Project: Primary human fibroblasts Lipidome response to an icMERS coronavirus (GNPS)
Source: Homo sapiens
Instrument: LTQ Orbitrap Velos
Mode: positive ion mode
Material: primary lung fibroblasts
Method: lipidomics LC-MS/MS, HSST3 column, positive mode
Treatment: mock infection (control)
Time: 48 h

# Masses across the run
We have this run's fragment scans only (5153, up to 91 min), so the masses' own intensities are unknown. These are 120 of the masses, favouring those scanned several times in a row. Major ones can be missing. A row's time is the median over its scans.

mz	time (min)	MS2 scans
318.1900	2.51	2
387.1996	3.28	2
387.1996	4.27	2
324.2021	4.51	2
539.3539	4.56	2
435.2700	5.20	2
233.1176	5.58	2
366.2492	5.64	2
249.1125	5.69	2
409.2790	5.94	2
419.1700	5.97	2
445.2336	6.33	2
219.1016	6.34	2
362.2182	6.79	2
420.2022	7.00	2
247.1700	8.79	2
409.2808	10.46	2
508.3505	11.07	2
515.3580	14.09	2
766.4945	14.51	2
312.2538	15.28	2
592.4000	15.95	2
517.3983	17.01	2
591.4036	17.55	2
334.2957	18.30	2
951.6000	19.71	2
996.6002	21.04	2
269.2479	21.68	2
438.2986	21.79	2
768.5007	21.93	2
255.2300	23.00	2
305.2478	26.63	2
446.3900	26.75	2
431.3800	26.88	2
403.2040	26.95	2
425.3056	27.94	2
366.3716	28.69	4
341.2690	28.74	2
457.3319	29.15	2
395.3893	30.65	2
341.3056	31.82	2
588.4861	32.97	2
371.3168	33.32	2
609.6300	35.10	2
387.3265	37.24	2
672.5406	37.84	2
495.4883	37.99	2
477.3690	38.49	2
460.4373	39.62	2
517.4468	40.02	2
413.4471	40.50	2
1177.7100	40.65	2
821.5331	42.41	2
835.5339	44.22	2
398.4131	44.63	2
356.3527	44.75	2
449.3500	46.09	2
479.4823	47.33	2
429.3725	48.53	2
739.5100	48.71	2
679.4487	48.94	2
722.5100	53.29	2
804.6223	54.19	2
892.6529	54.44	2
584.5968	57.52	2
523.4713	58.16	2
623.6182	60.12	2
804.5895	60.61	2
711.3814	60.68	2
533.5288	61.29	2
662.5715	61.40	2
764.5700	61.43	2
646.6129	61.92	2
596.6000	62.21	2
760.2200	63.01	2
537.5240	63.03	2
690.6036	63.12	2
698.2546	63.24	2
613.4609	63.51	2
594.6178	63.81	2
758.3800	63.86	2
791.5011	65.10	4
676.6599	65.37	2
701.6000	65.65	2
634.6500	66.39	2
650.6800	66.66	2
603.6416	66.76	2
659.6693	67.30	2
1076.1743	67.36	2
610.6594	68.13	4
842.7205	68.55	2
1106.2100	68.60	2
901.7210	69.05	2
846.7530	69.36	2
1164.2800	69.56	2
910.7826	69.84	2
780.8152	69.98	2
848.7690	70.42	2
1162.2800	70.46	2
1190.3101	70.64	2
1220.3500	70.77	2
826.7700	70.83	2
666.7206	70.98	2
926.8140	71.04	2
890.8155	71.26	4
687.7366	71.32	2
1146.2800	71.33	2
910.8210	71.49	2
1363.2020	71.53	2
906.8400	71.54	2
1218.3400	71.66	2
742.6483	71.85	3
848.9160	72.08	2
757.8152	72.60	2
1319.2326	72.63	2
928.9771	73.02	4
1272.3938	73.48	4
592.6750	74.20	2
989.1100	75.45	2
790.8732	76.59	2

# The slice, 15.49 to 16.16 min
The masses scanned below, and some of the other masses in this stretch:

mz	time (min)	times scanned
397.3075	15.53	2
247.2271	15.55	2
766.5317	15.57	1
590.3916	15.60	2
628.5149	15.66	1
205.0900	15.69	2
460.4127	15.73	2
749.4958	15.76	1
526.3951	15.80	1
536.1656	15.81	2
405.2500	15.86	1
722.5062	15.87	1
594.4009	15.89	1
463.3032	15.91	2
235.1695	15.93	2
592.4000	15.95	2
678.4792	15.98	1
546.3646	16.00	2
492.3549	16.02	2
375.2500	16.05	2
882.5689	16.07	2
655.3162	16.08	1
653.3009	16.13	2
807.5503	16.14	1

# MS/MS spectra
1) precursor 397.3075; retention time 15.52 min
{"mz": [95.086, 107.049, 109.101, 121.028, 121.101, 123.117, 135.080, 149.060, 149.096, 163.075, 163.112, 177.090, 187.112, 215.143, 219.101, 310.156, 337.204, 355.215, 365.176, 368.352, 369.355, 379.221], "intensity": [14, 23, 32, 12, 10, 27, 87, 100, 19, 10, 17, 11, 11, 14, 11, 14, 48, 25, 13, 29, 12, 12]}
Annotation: Best ion formula, uncertain: C27H41O2+. This spectrum alone may not be enough to confirm it.
Peak formulas, by exact mass: 95.086: C7H11+; 107.049: C7H7O+; 109.101: C8H13+; 121.028: C7H5O2+; 121.101: C9H13+; 123.117: C9H15+; 135.080: C9H11O+; 149.060: C9H9O2+; 149.096: C10H13O+; 163.075: C10H11O2+; 163.112: C11H15O+; 177.090: C11H13O2+; 187.112: C13H15O+; 215.143: C15H19O+

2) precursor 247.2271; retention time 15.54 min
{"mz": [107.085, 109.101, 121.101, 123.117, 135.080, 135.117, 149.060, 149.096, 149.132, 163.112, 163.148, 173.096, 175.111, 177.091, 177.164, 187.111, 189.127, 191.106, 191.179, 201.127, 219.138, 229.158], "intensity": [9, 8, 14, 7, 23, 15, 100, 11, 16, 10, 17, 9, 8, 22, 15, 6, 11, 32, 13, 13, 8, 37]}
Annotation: Unassigned.

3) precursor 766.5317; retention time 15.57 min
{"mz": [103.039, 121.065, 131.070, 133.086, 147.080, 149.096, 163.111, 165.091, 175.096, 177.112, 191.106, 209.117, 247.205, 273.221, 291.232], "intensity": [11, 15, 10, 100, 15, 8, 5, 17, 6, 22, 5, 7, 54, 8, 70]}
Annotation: [M+NH4]+ of C39H72O13; a weak lead is CCCCCCCCCc1ccc(OCCOCCOCCOCCOCCOCCOCCOCCOCCOCCOCCOCCO)cc1 or something close to it. Likely class: Phenol ethers.
Ranked candidates for C39H72O13 [M+NH4]+: CCCCCCCCCc1ccc(OCCOCCOCCOCCOCCOCCOCCOCCOCCOCCOCCOCCO)cc1 25%; CCC(C)CCC(CC)c1ccc(OCCOCCOCCOCCOCCOCCOCCOCCOCCOCCOCCOCCO)cc1 4%; CCCCCCC(C)(C)c1ccc(OCCOCCOCCOCCOCCOCCOCCOCCOCCOCCOCCOCCO)cc1 3%; something else 68%
Peak formulas, by exact mass: 103.039: C4H7O3+; 121.065: C8H9O+; 131.070: C6H11O3+; 133.086: C6H13O3+; 147.080: C10H11O+; 149.096: C10H13O+; 163.111: C11H15O+; 165.091: C10H13O2+; 175.096: C8H15O4+; 177.112: C8H17O4+; 191.106: C12H15O2+; 209.117: C12H17O3+; 247.205: C17H27O+; 273.221: C19H29O+; 291.232: C19H31O2+

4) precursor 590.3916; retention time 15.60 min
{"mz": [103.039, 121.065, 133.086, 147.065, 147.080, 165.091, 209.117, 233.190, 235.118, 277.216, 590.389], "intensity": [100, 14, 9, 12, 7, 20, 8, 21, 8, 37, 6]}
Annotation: Likely formula C30H52O10 ([M+NH4]+, ion C30H56NO10+). Likely class: Benzene and substituted derivatives.
Ranked candidates for C30H52O10 [M+NH4]+: CC(C)(C)CC(C)(C)c1ccc(OCCOCCOCCOCCOCCOCCOCCOCC(=O)O)cc1 (in silico) 20%; CCCCCCCCc1ccc(OCCOCCOCCOCCOCCOCCOCCOCC(=O)O)cc1 8%; something else 72%
Peak formulas, by exact mass: 103.039: C4H7O3+; 121.065: C8H9O+; 133.086: C6H13O3+; 147.065: C6H11O4+; 147.080: C10H11O+; 165.091: C10H13O2+; 209.117: C12H17O3+; 233.190: C16H25O+; 235.118: C10H19O6+; 277.216: C18H29O2+; 590.389: C30H56NO10+ precursor

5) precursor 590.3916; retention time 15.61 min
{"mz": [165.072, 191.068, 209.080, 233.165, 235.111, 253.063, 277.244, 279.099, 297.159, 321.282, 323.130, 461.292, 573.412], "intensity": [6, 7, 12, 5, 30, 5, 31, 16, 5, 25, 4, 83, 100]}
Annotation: The ion is C30H56NO10+. This scan alone may not settle the call. Some main peaks are unassigned, so the spectrum may be mixed.

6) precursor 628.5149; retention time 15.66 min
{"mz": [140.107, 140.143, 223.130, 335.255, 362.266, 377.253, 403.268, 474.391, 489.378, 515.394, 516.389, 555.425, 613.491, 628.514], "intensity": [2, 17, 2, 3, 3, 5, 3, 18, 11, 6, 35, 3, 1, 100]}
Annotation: Ranked ion formulas (unconfirmed): C36H70NO7+, score 0.73. Under C36H70NO7+: assigned product ions: 555.425 C32H59O7+, 516.389 C28H54NO7+, 515.394 C29H55O7+, 489.378 C27H53O7+, 403.268 C21H39O7+, 377.253 C19H37O7+, 335.255 C21H35O3+.

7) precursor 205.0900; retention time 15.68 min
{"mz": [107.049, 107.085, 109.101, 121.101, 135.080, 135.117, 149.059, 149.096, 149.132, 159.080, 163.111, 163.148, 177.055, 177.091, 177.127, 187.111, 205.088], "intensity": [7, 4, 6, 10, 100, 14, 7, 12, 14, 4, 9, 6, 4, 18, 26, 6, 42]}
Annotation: Best ion formula, uncertain: C9H17O3S+. This spectrum alone may not be enough to confirm it.
Peak formulas, by exact mass: 107.049: C7H7O+; 107.085: C8H11+; 109.101: C8H13+ loss of CH4O3S; 121.101: C9H13+; 135.080: C9H11O+; 205.088: C9H17O3S+ precursor

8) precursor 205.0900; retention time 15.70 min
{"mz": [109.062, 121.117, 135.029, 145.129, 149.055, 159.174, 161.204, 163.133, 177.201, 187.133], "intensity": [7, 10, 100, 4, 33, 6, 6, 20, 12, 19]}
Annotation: No annotation.

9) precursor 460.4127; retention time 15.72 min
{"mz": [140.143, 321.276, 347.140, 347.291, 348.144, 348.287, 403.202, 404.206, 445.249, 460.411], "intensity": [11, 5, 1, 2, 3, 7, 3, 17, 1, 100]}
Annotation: Best ion formula, uncertain: C28H55NNaO2+.
Ranked candidates for C28H55NO2 [M+Na]+: (2,2,6,6-tetramethylpiperidin-4-yl) nonadecanoate, CCCCCCCCCCCCCCCCCCC(=O)OC1CC(C)(C)NC(C)(C)C1 29%; something else 71%
Peak formulas, by exact mass: 140.143: C9H18N+; 321.276: C19H38NaO2+; 347.291: C21H40NaO2+; 348.287: C20H39NNaO2+; 460.411: C28H55NNaO2+ precursor

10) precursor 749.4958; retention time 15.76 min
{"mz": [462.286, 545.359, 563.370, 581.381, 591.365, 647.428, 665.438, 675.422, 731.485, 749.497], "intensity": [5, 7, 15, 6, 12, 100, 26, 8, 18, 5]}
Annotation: Ranked ion formulas (unconfirmed): C46H69O8+, score 0.70; C41H69N2O10+, score 0.24. The first would be C46H68O8 as [M+H]+. Under C46H69O8+: fragment formulas: 731.485 C46H67O7+, 675.422 C42H59O7+, 665.438 C41H61O7+, 647.428 C41H59O6+, 591.365 C37H51O6+, 581.381 C36H53O6+, 563.370 C36H51O5+, 545.359 C36H49O4+. Losses from the precursor: H2O to 731.485.

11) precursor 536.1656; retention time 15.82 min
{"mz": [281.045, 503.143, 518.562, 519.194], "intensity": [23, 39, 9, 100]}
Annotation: Likely siloxane background ion. This scan alone may not settle the call.

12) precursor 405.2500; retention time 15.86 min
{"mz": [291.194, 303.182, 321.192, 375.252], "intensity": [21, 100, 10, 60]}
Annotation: Ranked ion formulas (unconfirmed): C21H33N4O4+, score 0.08.

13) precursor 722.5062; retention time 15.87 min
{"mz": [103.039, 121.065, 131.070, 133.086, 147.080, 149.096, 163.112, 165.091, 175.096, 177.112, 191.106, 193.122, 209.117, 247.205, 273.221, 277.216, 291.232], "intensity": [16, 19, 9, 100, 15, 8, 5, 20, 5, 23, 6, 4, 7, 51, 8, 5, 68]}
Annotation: [M+NH4]+ of C37H68O12; a weak lead is CCCCCCCCCc1ccc(OCCOCCOCCOCCOCCOCCOCCOCCOCCOCCOCCO)cc1 or something close to it. Likely class: Phenol ethers.
Ranked candidates for C37H68O12 [M+NH4]+: CCCCCCCCCc1ccc(OCCOCCOCCOCCOCCOCCOCCOCCOCCOCCOCCO)cc1 28%; CCCCCCC(C)(C)c1ccc(OCCOCCOCCOCCOCCOCCOCCOCCOCCOCCOCCO)cc1 5%; CCC(C)CCC(CC)c1ccc(OCCOCCOCCOCCOCCOCCOCCOCCOCCOCCOCCO)cc1 5%; CCCCCC(C)(CC)c1ccc(OCCOCCOCCOCCOCCOCCOCCOCCOCCOCCOCCO)cc1 4%; something else 58%
Peak formulas, by exact mass: 103.039: C4H7O3+; 121.065: C8H9O+; 131.070: C6H11O3+; 133.086: C6H13O3+; 147.080: C10H11O+; 149.096: C10H13O+; 163.112: C11H15O+; 165.091: C10H13O2+; 175.096: C8H15O4+; 177.112: C8H17O4+; 191.106: C12H15O2+; 193.122: C12H17O2+; 209.117: C12H17O3+; 247.205: C17H27O+; 273.221: C19H29O+; 277.216: C18H29O2+; 291.232: C19H31O2+

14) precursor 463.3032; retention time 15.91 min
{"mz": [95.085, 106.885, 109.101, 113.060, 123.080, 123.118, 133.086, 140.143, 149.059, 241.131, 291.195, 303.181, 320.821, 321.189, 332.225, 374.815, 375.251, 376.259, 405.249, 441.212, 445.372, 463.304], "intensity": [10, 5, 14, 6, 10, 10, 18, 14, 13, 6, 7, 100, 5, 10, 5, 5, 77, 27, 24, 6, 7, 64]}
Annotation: Small ions: 140.143 C9H18N+, 123.118 C9H15+, 109.101 C8H13+, 95.085 C7H11+.

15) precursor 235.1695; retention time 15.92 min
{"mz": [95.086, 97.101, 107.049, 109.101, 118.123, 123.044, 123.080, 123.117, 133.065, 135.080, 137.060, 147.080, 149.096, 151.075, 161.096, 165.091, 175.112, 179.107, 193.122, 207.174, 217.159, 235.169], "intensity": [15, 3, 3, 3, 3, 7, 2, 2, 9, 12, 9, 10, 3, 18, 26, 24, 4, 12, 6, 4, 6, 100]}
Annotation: Likely formula C15H22O2 ([M+H]+, ion C15H23O2+). Likely class: Organooxygen compounds.
Peak formulas, by exact mass: 95.086: C7H11+; 97.101: C7H13+; 107.049: C7H7O+; 109.101: C8H13+; 123.044: C7H7O2+; 123.080: C8H11O+; 123.117: C9H15+; 133.065: C9H9O+; 135.080: C9H11O+; 137.060: C8H9O2+ loss of C7H14; 147.080: C10H11O+ loss of C5H12O; 149.096: C10H13O+ loss of C5H10O; 151.075: C9H11O2+ loss of C6H12; 161.096: C11H13O+ loss of C4H10O; 165.091: C10H13O2+ loss of C5H10; 175.112: C12H15O+ loss of C3H8O; 179.107: C11H15O2+ loss of C4H8; 193.122: C12H17O2+ loss of C3H6; 207.174: C14H23O+ loss of CO; 217.159: C15H21O+ loss of H2O; 235.169: C15H23O2+ precursor

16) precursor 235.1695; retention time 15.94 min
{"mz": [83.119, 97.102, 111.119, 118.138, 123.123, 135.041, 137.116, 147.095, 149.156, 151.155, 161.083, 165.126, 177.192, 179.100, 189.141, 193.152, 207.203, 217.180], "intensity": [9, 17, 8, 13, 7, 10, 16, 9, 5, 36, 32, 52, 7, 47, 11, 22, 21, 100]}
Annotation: The ion is C15H23O2+. This scan alone may not settle the call. Some main peaks are unassigned, so the spectrum may be mixed.

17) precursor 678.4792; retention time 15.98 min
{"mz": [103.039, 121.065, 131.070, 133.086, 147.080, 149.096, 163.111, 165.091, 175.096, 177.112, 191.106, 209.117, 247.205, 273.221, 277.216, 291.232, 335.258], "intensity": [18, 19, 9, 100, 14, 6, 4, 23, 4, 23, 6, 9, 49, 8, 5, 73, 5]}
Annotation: [M+NH4]+ of C35H64O11; a weak lead is CCCCCCCCCc1ccc(OCCOCCOCCOCCOCCOCCOCCOCCOCCOCCO)cc1 or something close to it. Likely class: Phenol ethers.
Ranked candidates for C35H64O11 [M+NH4]+: CCCCCCCCCc1ccc(OCCOCCOCCOCCOCCOCCOCCOCCOCCOCCO)cc1 22%; CC(C)CC(C)CC(C)c1ccc(OCCOCCOCCOCCOCCOCCOCCOCCOCCOCCO)cc1 6%; CCC(C)CCC(CC)c1ccc(OCCOCCOCCOCCOCCOCCOCCOCCOCCOCCO)cc1 6%; CCCCCCC(C)(C)c1ccc(OCCOCCOCCOCCOCCOCCOCCOCCOCCOCCO)cc1 4%; CC(C)CCCCCCc1ccc(OCCOCCOCCOCCOCCOCCOCCOCCOCCOCCO)cc1 3%; something else 59%
Peak formulas, by exact mass: 103.039: C4H7O3+; 121.065: C8H9O+; 131.070: C6H11O3+; 133.086: C6H13O3+; 147.080: C10H11O+; 149.096: C10H13O+; 163.111: C11H15O+; 165.091: C10H13O2+; 175.096: C8H15O4+; 177.112: C8H17O4+; 191.106: C12H15O2+; 209.117: C12H17O3+; 247.205: C17H27O+; 273.221: C19H29O+; 277.216: C18H29O2+; 291.232: C19H31O2+; 335.258: C21H35O3+

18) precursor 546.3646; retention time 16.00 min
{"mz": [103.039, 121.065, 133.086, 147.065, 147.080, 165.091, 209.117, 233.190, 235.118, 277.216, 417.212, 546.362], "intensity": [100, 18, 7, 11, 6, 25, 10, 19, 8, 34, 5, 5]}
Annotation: Likely formula C28H48O9 ([M+NH4]+, ion C28H52NO9+). Likely class: Benzene and substituted derivatives.
Ranked candidates for C28H48O9 [M+NH4]+: CC(C)(C)CC(C)(C)c1ccc(OCCOCCOCCOCCOCCOCCOCC(=O)O)cc1 (in silico) 21%; something else 79%
Peak formulas, by exact mass: 103.039: C4H7O3+; 121.065: C8H9O+; 133.086: C6H13O3+; 147.065: C6H11O4+; 147.080: C10H11O+; 165.091: C10H13O2+; 209.117: C12H17O3+; 233.190: C16H25O+; 235.118: C10H19O6+; 277.216: C18H29O2+; 417.212: C20H33O9+; 546.362: C28H52NO9+ precursor

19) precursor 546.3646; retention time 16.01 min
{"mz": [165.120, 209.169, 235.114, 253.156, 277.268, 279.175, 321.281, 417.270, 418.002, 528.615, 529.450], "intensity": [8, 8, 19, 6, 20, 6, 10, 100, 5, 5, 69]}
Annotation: The ion is C28H52NO9+. This scan alone may not settle the call.

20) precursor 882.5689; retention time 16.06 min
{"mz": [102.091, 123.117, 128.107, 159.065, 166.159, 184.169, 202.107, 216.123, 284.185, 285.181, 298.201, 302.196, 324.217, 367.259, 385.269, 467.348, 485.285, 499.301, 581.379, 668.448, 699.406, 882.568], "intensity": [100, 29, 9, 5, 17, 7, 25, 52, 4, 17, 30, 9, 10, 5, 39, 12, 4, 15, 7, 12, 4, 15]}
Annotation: Small ions: 166.159 C11H20N+, 123.117 C9H15+.

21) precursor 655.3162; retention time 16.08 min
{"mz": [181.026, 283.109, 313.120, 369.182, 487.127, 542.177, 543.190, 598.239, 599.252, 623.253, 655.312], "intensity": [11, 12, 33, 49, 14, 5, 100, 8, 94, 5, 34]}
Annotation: Ranked ion formulas (unconfirmed): C40H44N2NaO5+, score 0.25. Losses from the precursor: C4H8 to 599.252.

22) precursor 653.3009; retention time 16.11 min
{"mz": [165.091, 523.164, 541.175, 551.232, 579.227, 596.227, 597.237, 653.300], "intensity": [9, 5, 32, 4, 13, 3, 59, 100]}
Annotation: Ranked ion formulas (unconfirmed): C29H49O16+, score 0.80. The first would be C29H48O16 as [M+H]+. Under C29H49O16+: fragments: 597.237 C25H41O16+, 579.227 C25H39O15+, 551.232 C24H39O14+, 541.175 C21H33O16+, 523.164 C21H31O15+, 165.091 C10H13O2+. Losses from the precursor: C4H8 to 597.237.

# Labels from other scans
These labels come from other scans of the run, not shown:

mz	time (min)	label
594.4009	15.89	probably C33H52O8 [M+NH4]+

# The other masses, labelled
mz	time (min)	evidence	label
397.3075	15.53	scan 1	tentatively C27H41O2+
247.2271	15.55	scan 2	unlabelled
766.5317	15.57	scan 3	tentatively CCCCCCCCCc1ccc(OCCOCCOCCOCCOCCOCCOCCOCCOCCOCCOCCOCCO)cc1 or an isomer, C39H72O13 [M+NH4]+, usually a lab contaminant
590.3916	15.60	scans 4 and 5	probably C30H52O10 [M+NH4]+, in a PEG-type series, so probably a contaminant
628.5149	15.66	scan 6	unlabelled
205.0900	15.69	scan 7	tentatively C9H17O3S+
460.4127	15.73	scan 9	tentatively C28H55NNaO2+
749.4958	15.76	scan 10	unlabelled
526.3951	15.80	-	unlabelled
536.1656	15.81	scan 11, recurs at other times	probably a siloxane background ion (perhaps background, or a peak's tail)
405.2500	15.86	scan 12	unlabelled
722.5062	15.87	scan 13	tentatively CCCCCCCCCc1ccc(OCCOCCOCCOCCOCCOCCOCCOCCOCCOCCOCCO)cc1 or an isomer, C37H68O12 [M+NH4]+, usually a lab contaminant
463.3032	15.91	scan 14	unlabelled
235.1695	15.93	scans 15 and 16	probably C15H22O2 [M+H]+
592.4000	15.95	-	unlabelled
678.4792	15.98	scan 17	tentatively CCCCCCCCCc1ccc(OCCOCCOCCOCCOCCOCCOCCOCCOCCOCCO)cc1 or an isomer, C35H64O11 [M+NH4]+, usually a lab contaminant
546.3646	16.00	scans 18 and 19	probably C28H48O9 [M+NH4]+, in a PEG-type series, so probably a contaminant
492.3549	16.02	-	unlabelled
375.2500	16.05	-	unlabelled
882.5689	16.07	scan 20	unlabelled
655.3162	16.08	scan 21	unlabelled
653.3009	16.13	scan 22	unlabelled
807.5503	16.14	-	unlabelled